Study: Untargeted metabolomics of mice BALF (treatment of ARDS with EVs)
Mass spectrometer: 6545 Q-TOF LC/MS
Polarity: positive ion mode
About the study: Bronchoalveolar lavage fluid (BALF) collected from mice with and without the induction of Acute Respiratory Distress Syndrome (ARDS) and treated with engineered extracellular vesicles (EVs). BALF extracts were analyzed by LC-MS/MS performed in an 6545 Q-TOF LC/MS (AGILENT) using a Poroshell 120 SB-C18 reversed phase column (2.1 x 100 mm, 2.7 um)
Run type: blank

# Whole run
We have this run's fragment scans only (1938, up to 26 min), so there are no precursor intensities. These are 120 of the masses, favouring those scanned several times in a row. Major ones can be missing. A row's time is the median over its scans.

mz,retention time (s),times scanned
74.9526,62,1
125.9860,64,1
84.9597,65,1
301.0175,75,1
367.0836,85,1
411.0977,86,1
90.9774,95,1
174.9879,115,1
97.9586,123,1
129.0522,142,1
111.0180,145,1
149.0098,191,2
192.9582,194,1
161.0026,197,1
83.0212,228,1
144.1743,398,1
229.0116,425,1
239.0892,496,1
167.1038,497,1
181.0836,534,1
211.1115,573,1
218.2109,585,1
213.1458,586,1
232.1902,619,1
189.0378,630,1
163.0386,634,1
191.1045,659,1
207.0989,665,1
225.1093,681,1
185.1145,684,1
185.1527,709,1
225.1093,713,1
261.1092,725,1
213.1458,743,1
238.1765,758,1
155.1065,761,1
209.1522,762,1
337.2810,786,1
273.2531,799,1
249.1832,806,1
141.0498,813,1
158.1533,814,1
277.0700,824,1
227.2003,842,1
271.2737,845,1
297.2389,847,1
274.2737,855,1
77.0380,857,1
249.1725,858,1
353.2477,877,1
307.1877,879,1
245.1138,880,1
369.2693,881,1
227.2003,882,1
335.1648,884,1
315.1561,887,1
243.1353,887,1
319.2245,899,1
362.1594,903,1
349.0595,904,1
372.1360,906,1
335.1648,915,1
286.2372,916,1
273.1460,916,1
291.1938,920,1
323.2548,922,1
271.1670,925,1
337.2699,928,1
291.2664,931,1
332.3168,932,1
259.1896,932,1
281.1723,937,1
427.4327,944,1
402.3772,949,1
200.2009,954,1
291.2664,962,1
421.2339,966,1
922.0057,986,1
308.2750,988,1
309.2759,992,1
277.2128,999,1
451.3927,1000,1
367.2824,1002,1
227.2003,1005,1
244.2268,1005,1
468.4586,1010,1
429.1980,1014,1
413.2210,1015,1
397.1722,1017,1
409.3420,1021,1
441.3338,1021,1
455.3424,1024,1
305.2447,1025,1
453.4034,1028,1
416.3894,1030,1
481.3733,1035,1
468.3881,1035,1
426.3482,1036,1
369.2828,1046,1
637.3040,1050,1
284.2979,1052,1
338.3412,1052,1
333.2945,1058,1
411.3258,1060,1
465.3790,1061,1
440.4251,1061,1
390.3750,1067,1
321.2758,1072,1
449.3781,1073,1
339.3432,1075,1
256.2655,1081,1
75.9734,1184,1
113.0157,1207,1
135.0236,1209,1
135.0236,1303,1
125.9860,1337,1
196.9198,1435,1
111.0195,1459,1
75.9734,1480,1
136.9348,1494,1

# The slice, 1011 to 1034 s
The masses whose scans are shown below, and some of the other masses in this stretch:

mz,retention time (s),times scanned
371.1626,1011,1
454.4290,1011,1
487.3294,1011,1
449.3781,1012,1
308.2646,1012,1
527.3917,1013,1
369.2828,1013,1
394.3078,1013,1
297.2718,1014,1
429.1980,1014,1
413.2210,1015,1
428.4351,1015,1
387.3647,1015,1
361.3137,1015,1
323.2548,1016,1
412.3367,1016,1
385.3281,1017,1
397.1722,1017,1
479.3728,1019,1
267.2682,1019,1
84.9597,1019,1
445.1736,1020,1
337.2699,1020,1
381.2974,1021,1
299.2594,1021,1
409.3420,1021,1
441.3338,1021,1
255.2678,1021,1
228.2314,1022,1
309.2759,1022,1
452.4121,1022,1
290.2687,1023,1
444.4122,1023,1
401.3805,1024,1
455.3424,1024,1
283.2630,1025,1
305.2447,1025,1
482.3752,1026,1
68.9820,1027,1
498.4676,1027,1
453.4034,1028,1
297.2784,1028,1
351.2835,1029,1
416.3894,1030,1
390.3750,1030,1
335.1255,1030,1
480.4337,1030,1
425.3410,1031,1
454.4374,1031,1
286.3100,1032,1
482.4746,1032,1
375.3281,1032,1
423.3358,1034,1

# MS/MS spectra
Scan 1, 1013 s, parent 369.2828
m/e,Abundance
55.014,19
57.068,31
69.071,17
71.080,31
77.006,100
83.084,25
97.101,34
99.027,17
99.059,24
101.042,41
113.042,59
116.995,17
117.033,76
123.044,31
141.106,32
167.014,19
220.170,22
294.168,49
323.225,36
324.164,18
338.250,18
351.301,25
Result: No annotation.

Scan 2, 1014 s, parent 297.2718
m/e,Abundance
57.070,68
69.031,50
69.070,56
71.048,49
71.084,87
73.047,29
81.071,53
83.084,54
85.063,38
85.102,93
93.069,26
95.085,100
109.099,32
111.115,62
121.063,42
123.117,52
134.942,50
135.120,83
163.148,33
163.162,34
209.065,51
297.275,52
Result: Unknown.

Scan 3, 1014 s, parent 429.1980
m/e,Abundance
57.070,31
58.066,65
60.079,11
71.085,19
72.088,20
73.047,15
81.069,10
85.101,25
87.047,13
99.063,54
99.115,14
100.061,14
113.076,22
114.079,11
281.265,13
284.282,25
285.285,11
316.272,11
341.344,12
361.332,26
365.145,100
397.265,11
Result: No annotation.

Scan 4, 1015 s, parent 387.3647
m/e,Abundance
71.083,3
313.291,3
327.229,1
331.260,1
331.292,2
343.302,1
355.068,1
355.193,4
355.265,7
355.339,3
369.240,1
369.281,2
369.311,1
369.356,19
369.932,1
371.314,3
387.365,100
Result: Tentative composition C27H47O+.

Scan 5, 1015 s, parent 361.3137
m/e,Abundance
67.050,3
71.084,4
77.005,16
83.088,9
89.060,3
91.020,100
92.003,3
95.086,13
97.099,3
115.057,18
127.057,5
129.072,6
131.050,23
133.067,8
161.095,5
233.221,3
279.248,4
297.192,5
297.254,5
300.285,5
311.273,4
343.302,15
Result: Losses from the precursor: H2O to 343.302.

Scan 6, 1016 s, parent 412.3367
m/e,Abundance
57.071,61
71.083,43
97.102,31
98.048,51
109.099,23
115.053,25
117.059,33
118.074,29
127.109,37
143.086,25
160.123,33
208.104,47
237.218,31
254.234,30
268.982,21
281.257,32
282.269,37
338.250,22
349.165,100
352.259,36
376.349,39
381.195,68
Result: Unknown.

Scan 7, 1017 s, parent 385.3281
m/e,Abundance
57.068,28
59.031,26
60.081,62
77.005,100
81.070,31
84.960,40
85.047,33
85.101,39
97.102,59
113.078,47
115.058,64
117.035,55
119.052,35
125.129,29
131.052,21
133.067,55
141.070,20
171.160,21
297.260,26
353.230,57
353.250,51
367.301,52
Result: Unknown.

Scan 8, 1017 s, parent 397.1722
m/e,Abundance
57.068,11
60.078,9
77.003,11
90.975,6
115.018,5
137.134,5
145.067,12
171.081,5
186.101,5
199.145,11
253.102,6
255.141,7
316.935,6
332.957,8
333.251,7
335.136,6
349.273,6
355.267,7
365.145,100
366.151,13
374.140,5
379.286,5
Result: Losses from the precursor: CH4O to 365.145.

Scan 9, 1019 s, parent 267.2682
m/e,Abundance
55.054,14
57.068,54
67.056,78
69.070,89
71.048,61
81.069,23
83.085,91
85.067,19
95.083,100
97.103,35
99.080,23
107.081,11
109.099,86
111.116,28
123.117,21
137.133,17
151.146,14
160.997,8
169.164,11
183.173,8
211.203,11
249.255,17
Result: Tentative composition C18H35O+. This spectrum alone may not be enough to confirm it.

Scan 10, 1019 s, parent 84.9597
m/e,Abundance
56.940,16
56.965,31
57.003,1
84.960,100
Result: Likely inorganic or metal-containing ion.

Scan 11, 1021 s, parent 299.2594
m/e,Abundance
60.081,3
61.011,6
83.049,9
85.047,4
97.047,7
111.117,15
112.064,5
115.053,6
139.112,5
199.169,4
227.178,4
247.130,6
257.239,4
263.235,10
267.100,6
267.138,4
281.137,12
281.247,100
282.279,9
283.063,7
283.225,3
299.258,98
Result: Ion C18H35O3+, likely [M+H]+ of C18H34O3; structure open.
Possible structures for C18H34O3 [M+H]+ (probability): 12-Oxooctadecanoic acid, CCCCCCC(=O)CCCCCCCCCCC(=O)O 0.10 | 10-Oxooctadecanoic acid, CCCCCCCCC(=O)CCCCCCCCC(=O)O 0.07 | 4-Oxooctadecanoic acid, CCCCCCCCCCCCCCC(=O)CCC(=O)O 0.05 | 11-Oxooctadecanoic acid, CCCCCCCC(=O)CCCCCCCCCC(=O)O 0.03 | something else 0.75
Fragment ions: 299.258: precursor | 281.247: C18H33O2+ (H2O lost) | 139.112: C9H15O+ (C9H20O2 lost) | 111.117: C8H15+ (C10H20O3 lost) | 83.049: C5H7O+

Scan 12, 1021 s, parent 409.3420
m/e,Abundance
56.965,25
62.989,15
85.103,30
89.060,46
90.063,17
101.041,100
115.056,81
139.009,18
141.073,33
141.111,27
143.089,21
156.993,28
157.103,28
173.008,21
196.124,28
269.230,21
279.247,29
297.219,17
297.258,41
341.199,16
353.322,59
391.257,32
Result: Unassigned.

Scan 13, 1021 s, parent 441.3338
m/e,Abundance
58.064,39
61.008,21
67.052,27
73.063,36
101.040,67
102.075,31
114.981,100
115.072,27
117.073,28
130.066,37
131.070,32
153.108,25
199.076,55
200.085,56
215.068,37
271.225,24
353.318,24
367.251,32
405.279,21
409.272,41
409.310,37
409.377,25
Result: No annotation.

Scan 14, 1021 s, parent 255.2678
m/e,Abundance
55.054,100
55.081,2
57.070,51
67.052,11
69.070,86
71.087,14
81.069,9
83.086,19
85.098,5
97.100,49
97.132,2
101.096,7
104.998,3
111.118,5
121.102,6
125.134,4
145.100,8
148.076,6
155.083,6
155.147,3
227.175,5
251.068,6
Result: Composition C17H35O+; not identified further.
Fragment ions: 111.118: C8H15+ (C9H20O lost) | 101.096: C6H13O+ (C11H22 lost) | 83.086: C6H11+ (C11H24O lost) | 81.069: C6H9+ | 69.070: C5H9+ (C12H26O lost) | 57.070: C4H9+ (C13H26O lost) | 55.054: C4H7+

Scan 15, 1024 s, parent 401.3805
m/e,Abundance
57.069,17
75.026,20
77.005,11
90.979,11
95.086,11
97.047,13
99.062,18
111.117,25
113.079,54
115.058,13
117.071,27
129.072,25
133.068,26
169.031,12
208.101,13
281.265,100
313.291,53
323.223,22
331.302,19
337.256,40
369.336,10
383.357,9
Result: No confident match or formula.

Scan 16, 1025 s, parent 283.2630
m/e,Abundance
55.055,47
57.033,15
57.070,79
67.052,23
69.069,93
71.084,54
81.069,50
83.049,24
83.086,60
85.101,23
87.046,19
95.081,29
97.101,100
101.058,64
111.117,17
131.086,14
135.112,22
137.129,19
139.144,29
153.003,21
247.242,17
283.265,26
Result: Ion C18H35O2+, likely [M+H]+ of C18H34O2; structure open.
Possible structures for C18H34O2 [M+H]+ (probability): 6,10,14-trimethylpentadecane-2,4-dione, CC(=O)CC(=O)CC(C)CCCC(C)CCCC(C)C 0.07 | 6,10,13-trimethylpentadecane-2,4-dione, CCC(C)CCC(C)CCCC(C)CC(=O)CC(C)=O 0.04 | something else 0.89
Fragment ions: 283.265: precursor | 247.242: C18H31+ (2 H2O lost) | 111.117: C8H15+ (C10H20O2 lost) | 97.101: C7H13+ (C11H22O2 lost) | 85.101: C6H13+ (C12H22O2 lost) | 83.086: C6H11+ | 83.049: C5H7O+ | 81.069: C6H9+ | 71.084: C5H11+ | 69.069: C5H9+ | 57.070: C4H9+ | 57.033: C3H5O+ | 55.055: C4H7+

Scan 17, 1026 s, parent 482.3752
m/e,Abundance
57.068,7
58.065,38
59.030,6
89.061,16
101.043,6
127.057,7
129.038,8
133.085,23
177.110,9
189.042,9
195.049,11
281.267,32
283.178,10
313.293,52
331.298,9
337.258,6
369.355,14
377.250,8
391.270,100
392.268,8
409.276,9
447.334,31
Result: No confident match or formula.

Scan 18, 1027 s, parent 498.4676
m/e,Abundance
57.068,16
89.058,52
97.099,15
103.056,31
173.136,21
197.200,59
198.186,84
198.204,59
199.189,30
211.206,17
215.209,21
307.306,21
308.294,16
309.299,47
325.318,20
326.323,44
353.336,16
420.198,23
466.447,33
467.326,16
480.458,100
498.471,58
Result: Losses from the precursor: H2O to 480.458.

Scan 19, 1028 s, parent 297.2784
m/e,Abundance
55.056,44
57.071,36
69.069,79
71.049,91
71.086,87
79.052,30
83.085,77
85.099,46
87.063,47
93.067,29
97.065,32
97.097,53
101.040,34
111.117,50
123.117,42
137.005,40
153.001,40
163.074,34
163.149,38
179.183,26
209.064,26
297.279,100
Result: Probably FA 19:1, C19H36O2, as [M+H]+.

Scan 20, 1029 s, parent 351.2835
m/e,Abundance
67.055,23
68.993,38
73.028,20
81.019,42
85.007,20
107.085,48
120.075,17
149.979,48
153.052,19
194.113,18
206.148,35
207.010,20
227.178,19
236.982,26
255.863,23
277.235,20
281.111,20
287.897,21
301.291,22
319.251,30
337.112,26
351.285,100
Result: Unknown.

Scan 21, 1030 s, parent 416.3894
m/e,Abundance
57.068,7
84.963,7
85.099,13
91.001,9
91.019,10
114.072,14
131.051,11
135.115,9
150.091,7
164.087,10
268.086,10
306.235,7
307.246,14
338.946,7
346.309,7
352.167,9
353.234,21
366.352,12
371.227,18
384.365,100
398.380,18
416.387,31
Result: Tentative composition C28H50NO+. A better scan would help confirm this.
Fragment ions: 416.387: precursor | 398.380: C28H48N+ (H2O lost) | 384.365: C27H46N+ (CH4O lost) | 346.309: C23H40NO+ (C5H10 lost) | 150.091: C9H12NO+ | 131.051: C9H7O+

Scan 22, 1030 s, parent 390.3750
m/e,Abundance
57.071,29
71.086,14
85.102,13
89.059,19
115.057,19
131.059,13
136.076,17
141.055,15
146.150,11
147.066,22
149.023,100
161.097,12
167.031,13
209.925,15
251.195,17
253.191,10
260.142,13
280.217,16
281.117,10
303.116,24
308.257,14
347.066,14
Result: No annotation.

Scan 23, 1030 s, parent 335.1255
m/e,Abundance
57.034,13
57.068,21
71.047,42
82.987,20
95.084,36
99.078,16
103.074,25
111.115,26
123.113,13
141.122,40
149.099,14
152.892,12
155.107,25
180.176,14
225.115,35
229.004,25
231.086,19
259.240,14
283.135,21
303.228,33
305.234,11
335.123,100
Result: No annotation.

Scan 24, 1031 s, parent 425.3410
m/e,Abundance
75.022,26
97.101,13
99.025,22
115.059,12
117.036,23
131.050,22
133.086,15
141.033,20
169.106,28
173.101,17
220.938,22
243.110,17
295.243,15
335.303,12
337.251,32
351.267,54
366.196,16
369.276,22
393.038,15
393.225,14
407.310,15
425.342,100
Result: Losses from the precursor: C4H8 to 369.276.

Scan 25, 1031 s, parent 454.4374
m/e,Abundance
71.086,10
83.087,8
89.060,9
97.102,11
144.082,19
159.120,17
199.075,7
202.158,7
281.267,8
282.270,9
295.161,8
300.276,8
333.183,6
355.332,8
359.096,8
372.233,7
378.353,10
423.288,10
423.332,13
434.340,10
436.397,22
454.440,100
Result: No confident match or formula.

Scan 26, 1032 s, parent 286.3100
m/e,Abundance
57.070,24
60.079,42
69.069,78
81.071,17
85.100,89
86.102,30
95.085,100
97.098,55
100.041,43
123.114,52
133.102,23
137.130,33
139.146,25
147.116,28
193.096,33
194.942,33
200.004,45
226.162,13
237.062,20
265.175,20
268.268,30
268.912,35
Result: Tentative composition C18H40NO+. Much of the strong signal is not assigned to this ion.

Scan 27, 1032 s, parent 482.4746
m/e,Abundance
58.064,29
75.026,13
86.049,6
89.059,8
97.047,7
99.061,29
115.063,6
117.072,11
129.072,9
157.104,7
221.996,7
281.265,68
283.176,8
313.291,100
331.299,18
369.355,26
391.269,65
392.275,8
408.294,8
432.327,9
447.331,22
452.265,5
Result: Not annotated.

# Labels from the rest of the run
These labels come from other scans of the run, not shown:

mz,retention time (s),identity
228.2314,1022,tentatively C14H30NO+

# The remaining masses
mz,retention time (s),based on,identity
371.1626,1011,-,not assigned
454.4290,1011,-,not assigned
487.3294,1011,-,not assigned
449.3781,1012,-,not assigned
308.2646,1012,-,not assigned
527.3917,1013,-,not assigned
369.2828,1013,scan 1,not assigned
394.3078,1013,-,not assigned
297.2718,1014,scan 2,not assigned
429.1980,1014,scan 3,not assigned
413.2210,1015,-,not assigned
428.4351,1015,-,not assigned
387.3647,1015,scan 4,tentatively C27H47O+
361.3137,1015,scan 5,not assigned
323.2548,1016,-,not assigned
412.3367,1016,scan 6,not assigned
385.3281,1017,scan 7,not assigned
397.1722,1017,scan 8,not assigned
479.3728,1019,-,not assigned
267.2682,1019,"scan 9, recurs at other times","tentatively C18H35O+ (perhaps background, or a peak's tail)"
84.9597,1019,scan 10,probably an inorganic or metal-containing ion
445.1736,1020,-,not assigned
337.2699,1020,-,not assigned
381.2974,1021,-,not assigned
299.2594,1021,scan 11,probably C18H34O3 [M+H]+
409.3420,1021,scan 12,not assigned
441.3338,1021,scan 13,not assigned
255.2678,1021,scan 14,C17H35O+
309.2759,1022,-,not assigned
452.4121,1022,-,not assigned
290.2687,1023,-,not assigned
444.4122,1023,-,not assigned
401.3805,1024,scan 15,not assigned
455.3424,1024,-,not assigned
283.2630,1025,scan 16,probably C18H34O2 [M+H]+
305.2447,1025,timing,probably [M+Na]+ of the molecule that gives 283.2630 (C18H34O2)
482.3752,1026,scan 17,not assigned
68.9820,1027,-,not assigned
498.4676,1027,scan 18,not assigned
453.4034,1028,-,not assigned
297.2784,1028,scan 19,"likely FA 19:1, C19H36O2 [M+H]+"
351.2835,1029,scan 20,not assigned
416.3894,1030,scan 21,tentatively C28H50NO+
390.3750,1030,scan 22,not assigned
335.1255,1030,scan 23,not assigned
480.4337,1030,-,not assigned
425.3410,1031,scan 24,not assigned
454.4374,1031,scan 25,not assigned
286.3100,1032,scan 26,tentatively C18H40NO+ (the spectrum may be mixed)
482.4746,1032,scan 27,not assigned
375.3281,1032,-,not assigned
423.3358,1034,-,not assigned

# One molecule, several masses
- At 1025 s, 2 masses probably come from one molecule, C18H34O2: 283.2630 [M+H]+ and 305.2447 [M+Na]+.